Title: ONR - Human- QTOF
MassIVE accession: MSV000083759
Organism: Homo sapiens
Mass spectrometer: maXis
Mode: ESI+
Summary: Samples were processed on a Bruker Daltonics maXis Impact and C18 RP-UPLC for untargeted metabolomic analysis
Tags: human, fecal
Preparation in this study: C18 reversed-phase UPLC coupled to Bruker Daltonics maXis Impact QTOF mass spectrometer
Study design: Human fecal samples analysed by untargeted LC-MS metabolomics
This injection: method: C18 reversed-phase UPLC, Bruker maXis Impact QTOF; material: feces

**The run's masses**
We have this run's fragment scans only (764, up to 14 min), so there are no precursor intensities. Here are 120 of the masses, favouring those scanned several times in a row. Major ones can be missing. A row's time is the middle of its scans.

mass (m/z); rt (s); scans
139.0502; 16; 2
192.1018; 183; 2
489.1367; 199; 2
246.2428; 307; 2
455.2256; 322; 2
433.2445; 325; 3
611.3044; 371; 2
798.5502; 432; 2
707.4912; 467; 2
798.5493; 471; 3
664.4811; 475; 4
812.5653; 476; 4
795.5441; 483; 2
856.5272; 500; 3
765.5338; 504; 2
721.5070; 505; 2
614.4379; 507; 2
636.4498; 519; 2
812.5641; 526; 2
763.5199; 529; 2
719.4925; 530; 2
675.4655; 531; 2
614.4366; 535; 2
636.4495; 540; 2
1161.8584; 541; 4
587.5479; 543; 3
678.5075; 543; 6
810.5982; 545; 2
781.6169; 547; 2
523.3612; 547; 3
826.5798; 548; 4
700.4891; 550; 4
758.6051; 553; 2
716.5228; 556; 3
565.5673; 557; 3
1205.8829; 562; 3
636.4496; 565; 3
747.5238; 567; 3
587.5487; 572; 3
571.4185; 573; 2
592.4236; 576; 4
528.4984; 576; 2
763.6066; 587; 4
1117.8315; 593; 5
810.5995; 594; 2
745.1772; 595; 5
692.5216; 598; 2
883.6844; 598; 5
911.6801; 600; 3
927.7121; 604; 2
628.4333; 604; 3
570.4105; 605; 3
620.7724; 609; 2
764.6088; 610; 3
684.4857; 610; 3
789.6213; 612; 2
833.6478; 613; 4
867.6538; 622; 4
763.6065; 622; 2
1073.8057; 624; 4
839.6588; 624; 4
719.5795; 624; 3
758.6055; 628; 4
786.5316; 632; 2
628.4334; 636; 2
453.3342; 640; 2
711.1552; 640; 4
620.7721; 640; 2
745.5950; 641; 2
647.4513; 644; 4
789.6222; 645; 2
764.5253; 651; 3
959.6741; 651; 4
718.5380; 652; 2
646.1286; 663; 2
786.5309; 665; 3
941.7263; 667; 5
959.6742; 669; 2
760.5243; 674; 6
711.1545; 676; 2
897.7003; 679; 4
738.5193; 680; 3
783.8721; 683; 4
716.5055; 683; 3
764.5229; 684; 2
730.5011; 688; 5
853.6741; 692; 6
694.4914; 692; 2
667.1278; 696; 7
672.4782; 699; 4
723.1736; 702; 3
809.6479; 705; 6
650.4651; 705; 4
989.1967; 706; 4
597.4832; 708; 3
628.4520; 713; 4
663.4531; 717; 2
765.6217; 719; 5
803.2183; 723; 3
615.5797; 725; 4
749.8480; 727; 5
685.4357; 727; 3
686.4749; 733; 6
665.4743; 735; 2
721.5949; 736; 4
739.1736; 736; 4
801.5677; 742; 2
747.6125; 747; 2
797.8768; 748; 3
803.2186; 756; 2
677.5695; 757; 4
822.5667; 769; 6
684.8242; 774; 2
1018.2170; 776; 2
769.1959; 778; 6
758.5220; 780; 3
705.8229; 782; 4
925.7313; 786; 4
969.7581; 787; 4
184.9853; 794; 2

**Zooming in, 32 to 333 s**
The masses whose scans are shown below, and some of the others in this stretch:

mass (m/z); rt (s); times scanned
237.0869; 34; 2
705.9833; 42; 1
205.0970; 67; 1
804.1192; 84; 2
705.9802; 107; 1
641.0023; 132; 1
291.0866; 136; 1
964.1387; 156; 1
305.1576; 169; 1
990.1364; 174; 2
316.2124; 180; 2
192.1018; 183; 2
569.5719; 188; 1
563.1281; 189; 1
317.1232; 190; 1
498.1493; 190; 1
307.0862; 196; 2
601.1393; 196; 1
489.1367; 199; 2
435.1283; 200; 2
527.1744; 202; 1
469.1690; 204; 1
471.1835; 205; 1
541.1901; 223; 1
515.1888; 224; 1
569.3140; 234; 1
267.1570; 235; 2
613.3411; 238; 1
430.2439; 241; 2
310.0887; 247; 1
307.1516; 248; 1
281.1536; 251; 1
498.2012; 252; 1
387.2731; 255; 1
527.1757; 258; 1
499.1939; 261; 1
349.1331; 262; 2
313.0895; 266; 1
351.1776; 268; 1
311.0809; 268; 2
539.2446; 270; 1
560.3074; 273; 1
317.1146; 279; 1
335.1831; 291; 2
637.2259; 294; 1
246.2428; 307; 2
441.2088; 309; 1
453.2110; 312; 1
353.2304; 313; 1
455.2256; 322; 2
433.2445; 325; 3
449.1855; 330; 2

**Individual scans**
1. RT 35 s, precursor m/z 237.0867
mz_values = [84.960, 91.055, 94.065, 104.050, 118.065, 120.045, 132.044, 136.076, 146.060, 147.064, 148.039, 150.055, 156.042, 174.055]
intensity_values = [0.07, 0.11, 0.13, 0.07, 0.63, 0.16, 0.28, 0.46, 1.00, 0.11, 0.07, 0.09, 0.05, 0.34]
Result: Formula C11H12N2O4, ion [M+H]+. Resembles Formylkynurenine (NC(CC(=O)c1ccccc1NC=O)C(=O)O) but not peak for peak; possibly an isomer. Compound class: Organooxygen compounds.
Peaks: 174.055 C10H8NO2+ (CH5NO2 lost); 150.055 C8H8NO2+ (C3H5NO2 lost); 148.039 C8H6NO2+ (C3H7NO2 lost); 146.060 C9H8NO+ (C2H5NO3 lost); 136.076 C8H10NO+ (C3H3NO3 lost); 132.044 C8H6NO+ (C3H7NO3 lost); 120.045 C7H6NO+ (C4H7NO3 lost); 118.065 C8H8N+ (C3H5NO4 lost); 104.050 C7H6N+ (C4H7NO4 lost); 94.065 C6H8N+ (C5H5NO4 lost); 91.055 C7H7+ (C4H6N2O4 lost)

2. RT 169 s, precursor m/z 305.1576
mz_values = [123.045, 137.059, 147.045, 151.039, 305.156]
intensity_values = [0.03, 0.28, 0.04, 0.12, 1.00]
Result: Likely Hexaethylene glycol, OCCOCCOCCOCCOCCOCCO (C12H26O7, [M+Na]+). Class: Organooxygen compounds. This ion alone may not settle the call.
Peaks: 305.156 C12H26NaO7+ precursor; 137.059 C8H9O2+; 123.045 C7H7O2+

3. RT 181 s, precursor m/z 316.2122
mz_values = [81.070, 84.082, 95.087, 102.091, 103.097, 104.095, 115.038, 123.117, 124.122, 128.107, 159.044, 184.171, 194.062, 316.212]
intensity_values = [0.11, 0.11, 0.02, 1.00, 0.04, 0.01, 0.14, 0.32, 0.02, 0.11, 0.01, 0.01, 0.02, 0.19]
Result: Ion C16H30NO5+, likely [M+H]+ of C16H29NO5; structure open. Class: Fatty Acyls.
Peaks: 316.212 C16H30NO5+ precursor; 128.107 C7H14NO+ (C9H16O4 lost); 123.117 C9H15+ (C7H15NO5 lost); 115.038 C5H7O3+; 102.091 C5H12NO+; 84.082 C5H10N+; 81.070 C6H9+
Structure candidates for C16H29NO5 [M+H]+, most likely first: COC(=O)CCC(=O)OCCN1C(C)(C)CC(O)CC1(C)C: 11%; CC1(C)CC(OC(=O)CCCC(=O)O)CC(C)(C)N1CCO (in silico): 3%; COC(=O)CCC(=O)OC1CC(C)(C)N(CCO)C(C)(C)C1 (in silico): 3%; not listed: 83%

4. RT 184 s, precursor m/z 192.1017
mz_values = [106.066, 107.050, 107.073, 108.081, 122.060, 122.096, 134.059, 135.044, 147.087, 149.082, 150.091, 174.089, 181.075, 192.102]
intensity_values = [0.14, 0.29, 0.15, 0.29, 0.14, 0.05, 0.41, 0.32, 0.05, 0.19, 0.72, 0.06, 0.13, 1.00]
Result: The ion is C11H14NO2+. Class: Pyridines and derivatives.
Peaks: 192.102 C11H14NO2+ precursor; 150.091 C9H12NO+ (C2H2O lost); 135.044 C8H7O2+ (C3H7N lost); 134.059 C8H8NO+ (C3H6O lost); 122.096 C8H12N+ (C3H2O2 lost); 122.060 C7H8NO+ (C4H6O lost); 108.081 C7H10N+ (C4H4O2 lost); 107.073 C7H9N+•; 107.050 C7H7O+ (C4H7NO lost); 106.066 C7H8N+ (C4H6O2 lost)

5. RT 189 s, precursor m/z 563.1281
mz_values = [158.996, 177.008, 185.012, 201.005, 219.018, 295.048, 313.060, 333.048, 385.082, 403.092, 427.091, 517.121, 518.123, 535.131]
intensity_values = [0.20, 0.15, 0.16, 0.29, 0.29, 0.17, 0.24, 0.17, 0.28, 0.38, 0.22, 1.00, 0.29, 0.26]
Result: Neutral losses: CO to 535.131, CH2O2 to 517.121. Ranked ion formulas (unconfirmed): C32H23N2O6S+, score 0.09.

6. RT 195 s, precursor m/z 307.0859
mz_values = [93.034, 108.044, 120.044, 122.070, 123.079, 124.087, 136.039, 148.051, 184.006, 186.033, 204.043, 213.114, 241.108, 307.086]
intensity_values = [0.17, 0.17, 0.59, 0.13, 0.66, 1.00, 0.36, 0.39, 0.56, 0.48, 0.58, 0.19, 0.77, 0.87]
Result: Likely Cc1cc(C)nc(NS(=O)(=O)c2ccc(NC=O)cc2)n1 (C13H14N4O3S, [M+H]+). Class: Benzene and substituted derivatives.
Peaks: 307.086 C13H15N4O3S+ precursor; 241.108 C13H13N4O+ (H2O2S lost); 213.114 C12H13N4+ (CH2O3S lost); 204.043 C6H10N3O3S+ (C7H5N lost); 186.033 C6H8N3O2S+ (C7H7NO lost); 184.006 C7H6NO3S+ (C6H9N3 lost); 148.051 C7H6N3O+ (C6H9NO2S lost); 136.039 C7H6NO2+ (C6H9N3OS lost); 124.087 C6H10N3+ (C7H5NO3S lost); 123.079 C6H9N3+•; 120.044 C7H6NO+ (C6H9N3O2S lost); 108.044 C6H6NO+ (C7H9N3O2S lost); 93.034 C6H5O+
Structure candidates for C13H14N4O3S [M+H]+, most likely first: Cc1cc(C)nc(NS(=O)(=O)c2ccc(NC=O)cc2)n1: 72%; not listed: 28%

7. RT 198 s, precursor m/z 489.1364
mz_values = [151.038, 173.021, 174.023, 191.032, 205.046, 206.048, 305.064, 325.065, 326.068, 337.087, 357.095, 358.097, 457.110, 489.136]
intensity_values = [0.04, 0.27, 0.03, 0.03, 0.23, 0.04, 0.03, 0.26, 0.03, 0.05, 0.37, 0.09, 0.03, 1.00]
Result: Ion C22H26NaO11+, likely [M+Na]+ of C22H26O11; structure open.
Peaks: 489.136 C22H26NaO11+ precursor; 457.110 C21H22NaO10+ (CH4O lost); 357.095 C17H18NaO7+ (C5H8O4 lost); 205.046 C9H10NaO4+; 191.032 C8H8NaO4+; 173.021 C8H6NaO3+; 151.038 C8H7O3+

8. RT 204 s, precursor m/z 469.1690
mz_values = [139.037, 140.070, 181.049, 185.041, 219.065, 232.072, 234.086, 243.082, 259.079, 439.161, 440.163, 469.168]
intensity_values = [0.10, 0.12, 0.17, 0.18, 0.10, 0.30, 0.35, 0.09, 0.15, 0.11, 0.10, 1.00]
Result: Ion C20H30NaO11+, likely [M+Na]+ of C20H30O11; structure open.
Peaks: 469.168 C20H30NaO11+ precursor; 440.163 C19H29NaO10+•; 439.161 C19H28NaO10+ (CH2O lost); 259.079 C9H16NaO7+; 234.086 C11H15NaO4+•; 219.065 C12H11O4+; 139.037 C5H8NaO3+
Structure candidates for C20H30O11 [M+Na]+, most likely first: COc1cc(C=CCO)cc(OC)c1OC(CO)COC1OC(CO)C(O)C(O)C1O: 41%; not listed: 59%

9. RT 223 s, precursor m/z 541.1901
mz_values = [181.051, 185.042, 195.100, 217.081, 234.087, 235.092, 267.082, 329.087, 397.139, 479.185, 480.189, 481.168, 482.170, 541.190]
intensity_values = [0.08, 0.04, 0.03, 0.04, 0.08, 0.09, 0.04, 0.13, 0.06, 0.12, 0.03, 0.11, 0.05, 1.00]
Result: Ion C23H34NaO13+, likely [M+Na]+ of C23H34O13; structure open. Class: Saccharolipids.
Peaks: 541.190 C23H34NaO13+ precursor; 481.168 C21H30NaO11+ (C2H4O2 lost); 479.185 C22H32NaO10+ (CH2O3 lost); 329.087 C14H17O9+; 235.092 C11H16NaO4+; 185.042 C6H10NaO5+; 181.051 C9H9O4+

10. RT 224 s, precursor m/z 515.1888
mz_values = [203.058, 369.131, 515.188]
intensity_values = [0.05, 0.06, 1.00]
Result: Ion C25H32NaO10+, likely [M+Na]+ of C25H32O10; structure open. A better scan would help confirm this.
Peaks: 515.188 C25H32NaO10+ precursor; 369.131 C19H22NaO6+ (C6H10O4 lost)
Structure candidates for C25H32O10 [M+Na]+, most likely first: COc1cc(C(=O)OCC2OC(OC(C)CCc3ccccc3)C(O)C(O)C2O)cc(OC)c1O (in silico): 14%; not listed: 86%

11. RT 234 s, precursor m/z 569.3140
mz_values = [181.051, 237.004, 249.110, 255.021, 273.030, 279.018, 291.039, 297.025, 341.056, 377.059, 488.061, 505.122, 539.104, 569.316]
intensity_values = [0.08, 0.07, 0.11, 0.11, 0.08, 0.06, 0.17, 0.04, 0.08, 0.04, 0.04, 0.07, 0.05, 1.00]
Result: The ion is C24H50NaO13+. This ion alone may not settle the call.

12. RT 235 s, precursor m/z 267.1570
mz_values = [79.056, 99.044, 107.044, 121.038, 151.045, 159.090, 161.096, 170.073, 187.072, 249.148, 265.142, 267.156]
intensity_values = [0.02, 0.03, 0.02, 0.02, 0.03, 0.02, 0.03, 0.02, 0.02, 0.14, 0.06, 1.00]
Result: Tentative composition C13H24NaO4+.
Peaks: 267.156 C13H24NaO4+ precursor; 249.148 C13H22NaO3+ (H2O lost); 161.096 C11H13O+; 99.044 C5H7O2+ (C8H17NaO2 lost)

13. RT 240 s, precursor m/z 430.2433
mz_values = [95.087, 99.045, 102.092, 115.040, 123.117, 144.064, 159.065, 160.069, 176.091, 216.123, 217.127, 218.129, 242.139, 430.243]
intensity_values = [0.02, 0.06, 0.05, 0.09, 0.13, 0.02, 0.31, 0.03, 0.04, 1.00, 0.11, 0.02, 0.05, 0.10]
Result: Likely COC(=O)CCC(=O)OCCN1C(C)(C)CC(OC(=O)CCC(=O)OC)CC1(C)C (C21H35NO8, [M+H]+). Class: Carboxylic acids and derivatives.
Peaks: 430.243 C21H36NO8+ precursor; 242.139 C12H20NO4+ (C9H16O4 lost); 216.123 C10H18NO4+; 176.091 C7H14NO4+; 159.065 C7H11O4+; 123.117 C9H15+; 115.040 C5H7O3+; 102.092 C5H12NO+; 99.045 C5H7O2+
Structure candidates for C21H35NO8 [M+H]+, most likely first: COC(=O)CCC(=O)OCCN1C(C)(C)CC(OC(=O)CCC(=O)OC)CC1(C)C: 78%; not listed: 22%

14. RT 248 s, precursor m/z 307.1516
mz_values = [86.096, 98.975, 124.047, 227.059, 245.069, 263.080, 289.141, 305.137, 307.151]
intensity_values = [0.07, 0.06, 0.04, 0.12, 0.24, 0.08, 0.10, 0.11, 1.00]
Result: Neutral losses: H2O to 289.141. By mass alone: 86.096 C5H12N+. Possible markers: 86.096 (leucine or isoleucine immonium).

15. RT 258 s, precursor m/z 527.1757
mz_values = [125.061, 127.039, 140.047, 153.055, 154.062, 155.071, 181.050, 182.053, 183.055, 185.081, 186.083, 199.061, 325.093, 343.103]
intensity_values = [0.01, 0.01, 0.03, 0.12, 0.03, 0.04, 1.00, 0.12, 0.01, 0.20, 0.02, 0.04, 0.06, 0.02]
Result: [M+H]+ of C24H30O13; a weak lead is COc1cc(C(=O)OCC2OC(Oc3cc(OC)c(OC)c(OC)c3)C(O)C(O)C2O)cc(OC)c1O or something close to it. Class: Tannins.
Peaks: 325.093 C15H17O8+; 185.081 C9H13O4+; 181.050 C9H9O4+; 155.071 C8H11O3+; 153.055 C8H9O3+
Structure candidates for C24H30O13 [M+H]+, most likely first: COc1cc(C(=O)OCC2OC(Oc3cc(OC)c(OC)c(OC)c3)C(O)C(O)C2O)cc(OC)c1O: 12%; COc1cc(OC)c(OC2OC(COC(=O)c3cc(OC)c(O)c(OC)c3)C(O)C(O)C2O)c(OC)c1 (in silico): 4%; not listed: 84%

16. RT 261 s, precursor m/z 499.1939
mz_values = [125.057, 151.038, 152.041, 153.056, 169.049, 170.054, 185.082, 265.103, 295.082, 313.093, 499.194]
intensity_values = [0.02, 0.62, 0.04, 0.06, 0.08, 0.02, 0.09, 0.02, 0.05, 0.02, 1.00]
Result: Ion C25H32NaO9+, likely [M+Na]+ of C25H32O9; structure open. This ion alone may not settle the call.
Peaks: 499.194 C25H32NaO9+ precursor; 295.082 C14H15O7+; 185.082 C9H13O4+; 153.056 C8H9O3+; 151.038 C8H7O3+

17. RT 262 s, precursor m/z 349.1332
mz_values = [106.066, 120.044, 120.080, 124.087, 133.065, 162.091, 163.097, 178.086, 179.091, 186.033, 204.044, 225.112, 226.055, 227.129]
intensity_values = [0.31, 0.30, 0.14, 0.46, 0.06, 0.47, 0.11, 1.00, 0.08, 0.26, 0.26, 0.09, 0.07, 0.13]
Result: Ion C16H21N4O3S+, likely [M+H]+ of C16H20N4O3S; structure open. Class: Benzene and substituted derivatives.
Peaks: 227.129 C13H15N4+ (C3H6O3S lost); 226.055 C10H12NO3S+ (C6H9N3 lost); 178.086 C10H12NO2+ (C6H9N3OS lost); 162.091 C10H12NO+ (C6H9N3O2S lost); 133.065 C9H9O+; 124.087 C6H10N3+; 120.080 C8H10N+; 120.044 C7H6NO+; 106.066 C7H8N+
Structure candidates for C16H20N4O3S [M+H]+, most likely first: CC(=O)CCNc1ccc(S(=O)(=O)Nc2nc(C)cc(C)n2)cc1 (in silico): 10%; not listed: 90%

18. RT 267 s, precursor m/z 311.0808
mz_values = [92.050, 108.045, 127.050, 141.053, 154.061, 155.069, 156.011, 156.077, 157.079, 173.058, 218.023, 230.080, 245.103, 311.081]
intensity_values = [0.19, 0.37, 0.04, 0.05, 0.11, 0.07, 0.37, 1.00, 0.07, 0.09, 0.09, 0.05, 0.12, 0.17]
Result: Likely Sulfadimethoxine, COc1cc(NS(=O)(=O)c2ccc(N)cc2)nc(OC)n1 (C12H14N4O4S, [M+H]+). Class: Benzene and substituted derivatives.
Peaks: 311.081 C12H15N4O4S+ precursor; 245.103 C12H13N4O2+ (H2O2S lost); 218.023 C6H8N3O4S+ (C6H7N lost); 156.077 C6H10N3O2+ (C6H5NO2S lost); 156.011 C6H6NO2S+ (C6H9N3O2 lost); 154.061 C6H8N3O2+ (C6H7NO2S lost); 108.045 C6H6NO+; 92.050 C6H6N+
Structure candidates for C12H14N4O4S [M+H]+, most likely first: Sulfadimethoxine, COc1cc(NS(=O)(=O)c2ccc(N)cc2)nc(OC)n1: 79%; sulphamoprine, COc1cc(OC)nc(NS(=O)(=O)c2ccc(N)cc2)n1: 9%; Sulfadoxine, COc1ncnc(NS(=O)(=O)c2ccc(N)cc2)c1OC: 5%; not listed: 7%

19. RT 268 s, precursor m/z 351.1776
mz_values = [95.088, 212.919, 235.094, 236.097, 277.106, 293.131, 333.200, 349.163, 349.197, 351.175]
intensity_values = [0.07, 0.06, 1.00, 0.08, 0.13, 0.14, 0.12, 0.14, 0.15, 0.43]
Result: Tentative composition C17H28NaO6+. A better scan would help confirm this.
Peaks: 351.175 C17H28NaO6+ precursor; 277.106 C13H18NaO5+ (C4H10O lost); 235.094 C11H16NaO4+ (C6H12O2 lost)

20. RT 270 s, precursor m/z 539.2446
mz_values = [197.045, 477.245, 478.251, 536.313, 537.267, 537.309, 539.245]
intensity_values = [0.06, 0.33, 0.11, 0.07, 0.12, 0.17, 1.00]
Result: Ion C25H40NaO11+, likely [M+Na]+ of C25H40O11; structure open. A better scan would help confirm this.
Peaks: 539.245 C25H40NaO11+ precursor; 477.245 C24H38NaO8+ (CH2O3 lost); 197.045 C9H9O5+
Structure candidates for C25H40O11 [M+Na]+, most likely first: CC1=CC(=O)CC(C)(C)C1CCC(C)OC1OC(CO)C(O)C(OC(=O)CC(C)(O)CC(=O)O)C1O: 7%; CC1=CC(=O)CC(C)(C)C1CCC(C)OC1OC(COC(=O)CC(C)(O)CC(=O)O)C(O)C(O)C1O (in silico): 3%; not listed: 90%

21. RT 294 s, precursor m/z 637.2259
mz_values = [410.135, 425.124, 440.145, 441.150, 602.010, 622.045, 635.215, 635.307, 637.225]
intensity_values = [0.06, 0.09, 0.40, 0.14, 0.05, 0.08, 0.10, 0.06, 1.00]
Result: [M+Na]+ of C32H38O12; a weak lead is COc1ccc(C(O)C(CO)Oc2c(OC)cc(C3OCC4C(c5cc(OC)c(O)c(OC)c5)OCC34)cc2OC)cc1O or something close to it. Class: Furanoid lignans.

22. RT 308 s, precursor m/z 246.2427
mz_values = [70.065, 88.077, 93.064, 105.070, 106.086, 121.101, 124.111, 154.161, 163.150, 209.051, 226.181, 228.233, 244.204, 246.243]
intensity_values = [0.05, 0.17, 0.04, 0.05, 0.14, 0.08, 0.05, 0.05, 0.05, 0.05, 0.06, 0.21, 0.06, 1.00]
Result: The ion is C14H32NO2+.
Peaks: 246.243 C14H32NO2+ precursor; 228.233 C14H30NO+ (H2O lost); 124.111 C8H14N+; 121.101 C9H13+; 106.086 C4H12NO2+ (C10H20 lost); 88.077 C4H10NO+ (C10H22O lost); 70.065 C4H8N+

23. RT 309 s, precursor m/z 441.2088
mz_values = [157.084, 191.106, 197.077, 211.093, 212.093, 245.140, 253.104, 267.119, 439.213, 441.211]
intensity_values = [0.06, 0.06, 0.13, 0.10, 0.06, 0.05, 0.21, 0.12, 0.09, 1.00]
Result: Tentative composition C20H34NaO9+.
Peaks: 441.211 C20H34NaO9+ precursor; 267.119 C12H20NaO5+ (C8H14O4 lost); 253.104 C11H18NaO5+ (C9H16O4 lost); 245.140 C12H21O5+ (C8H13NaO4 lost); 211.093 C9H16NaO4+; 157.084 C6H14NaO3+

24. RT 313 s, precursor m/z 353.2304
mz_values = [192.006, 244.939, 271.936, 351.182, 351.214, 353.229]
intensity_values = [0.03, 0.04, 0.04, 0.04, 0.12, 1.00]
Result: Tentative composition C18H34NaO5+.

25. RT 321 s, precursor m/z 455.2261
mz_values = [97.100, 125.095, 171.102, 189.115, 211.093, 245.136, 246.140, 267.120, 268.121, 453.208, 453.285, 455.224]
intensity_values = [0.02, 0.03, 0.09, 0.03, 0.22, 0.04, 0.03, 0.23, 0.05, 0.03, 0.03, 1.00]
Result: Tentative composition C21H36NaO9+.
Peaks: 455.224 C21H36NaO9+ precursor; 267.120 C12H20NaO5+ (C9H16O4 lost); 245.136 C10H22NaO5+; 211.093 C9H16NaO4+; 171.102 C9H15O3+; 125.095 C8H13O+

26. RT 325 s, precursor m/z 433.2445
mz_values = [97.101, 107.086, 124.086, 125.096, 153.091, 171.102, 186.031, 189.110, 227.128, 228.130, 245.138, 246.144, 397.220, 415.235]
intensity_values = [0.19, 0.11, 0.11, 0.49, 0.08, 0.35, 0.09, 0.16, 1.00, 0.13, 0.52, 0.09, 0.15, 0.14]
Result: Tentative composition C21H37O9+.
Peaks: 415.235 C21H35O8+ (H2O lost); 397.220 C21H33O7+ (2 H2O lost); 245.138 C12H21O5+ (C9H16O4 lost); 227.128 C12H19O4+; 171.102 C9H15O3+; 153.091 C9H13O2+; 125.096 C8H13O+; 107.086 C8H11+; 97.101 C7H13+

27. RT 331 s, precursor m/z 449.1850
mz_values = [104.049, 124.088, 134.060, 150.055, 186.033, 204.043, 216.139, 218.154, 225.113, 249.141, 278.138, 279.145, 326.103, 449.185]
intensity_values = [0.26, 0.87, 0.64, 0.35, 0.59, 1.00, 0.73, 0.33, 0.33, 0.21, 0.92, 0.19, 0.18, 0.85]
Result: By mass alone: 104.049 C7H6N+. Ranked ion formulas (unconfirmed): C21H29N4O5S+, score 0.09.

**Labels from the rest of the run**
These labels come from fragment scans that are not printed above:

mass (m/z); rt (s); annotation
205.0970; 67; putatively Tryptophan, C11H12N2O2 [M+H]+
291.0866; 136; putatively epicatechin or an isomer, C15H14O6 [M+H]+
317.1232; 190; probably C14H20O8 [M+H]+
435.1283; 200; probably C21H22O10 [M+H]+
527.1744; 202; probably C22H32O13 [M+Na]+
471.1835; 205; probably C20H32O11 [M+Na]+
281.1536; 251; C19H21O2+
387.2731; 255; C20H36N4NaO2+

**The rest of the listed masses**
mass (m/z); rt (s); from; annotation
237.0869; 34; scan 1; tentatively Formylkynurenine or an isomer, C11H12N2O4 [M+H]+
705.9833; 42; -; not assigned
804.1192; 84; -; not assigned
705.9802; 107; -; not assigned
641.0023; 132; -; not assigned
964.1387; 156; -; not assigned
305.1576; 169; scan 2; likely Hexaethylene glycol, C12H26O7 [M+Na]+, usually a lab contaminant
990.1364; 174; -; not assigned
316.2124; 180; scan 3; probably C16H29NO5 [M+H]+
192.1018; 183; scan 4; C11H14NO2+
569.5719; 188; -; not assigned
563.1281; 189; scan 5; not assigned
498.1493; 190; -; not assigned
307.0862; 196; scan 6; likely Cc1cc(C)nc(NS(=O)(=O)c2ccc(NC=O)cc2)n1, C13H14N4O3S [M+H]+
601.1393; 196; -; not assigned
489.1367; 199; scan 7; probably C22H26O11 [M+Na]+
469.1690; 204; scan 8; probably C20H30O11 [M+Na]+
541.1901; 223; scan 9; probably C23H34O13 [M+Na]+
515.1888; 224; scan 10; probably C25H32O10 [M+Na]+
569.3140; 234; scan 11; probably C24H50NaO13+
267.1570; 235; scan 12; tentatively C13H24NaO4+
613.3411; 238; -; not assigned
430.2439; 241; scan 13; likely COC(=O)CCC(=O)OCCN1C(C)(C)CC(OC(=O)CCC(=O)OC)CC1(C)C, C21H35NO8 [M+H]+, usually a lab contaminant
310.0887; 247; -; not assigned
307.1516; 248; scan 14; not assigned
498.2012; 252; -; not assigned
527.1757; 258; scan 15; tentatively COc1cc(C(=O)OCC2OC(Oc3cc(OC)c(OC)c(OC)c3)C(O)C(O)C2O)cc(OC)c1O or an isomer, C24H30O13 [M+H]+
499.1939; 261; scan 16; probably C25H32O9 [M+Na]+
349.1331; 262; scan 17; probably C16H20N4O3S [M+H]+
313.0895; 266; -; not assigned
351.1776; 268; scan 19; tentatively C17H28NaO6+
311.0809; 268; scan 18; likely Sulfadimethoxine, C12H14N4O4S [M+H]+, often an added standard
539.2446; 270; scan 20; probably C25H40O11 [M+Na]+
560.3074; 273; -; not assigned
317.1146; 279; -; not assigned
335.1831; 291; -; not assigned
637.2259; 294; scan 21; tentatively COc1ccc(C(O)C(CO)Oc2c(OC)cc(C3OCC4C(c5cc(OC)c(O)c(OC)c5)OCC34)cc2OC)cc1O or an isomer, C32H38O12 [M+Na]+
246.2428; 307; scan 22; C14H32NO2+
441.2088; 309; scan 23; tentatively C20H34NaO9+
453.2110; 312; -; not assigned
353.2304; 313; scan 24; tentatively C18H34NaO5+
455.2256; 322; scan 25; tentatively C21H36NaO9+
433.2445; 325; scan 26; tentatively C21H37O9+
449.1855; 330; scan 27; not assigned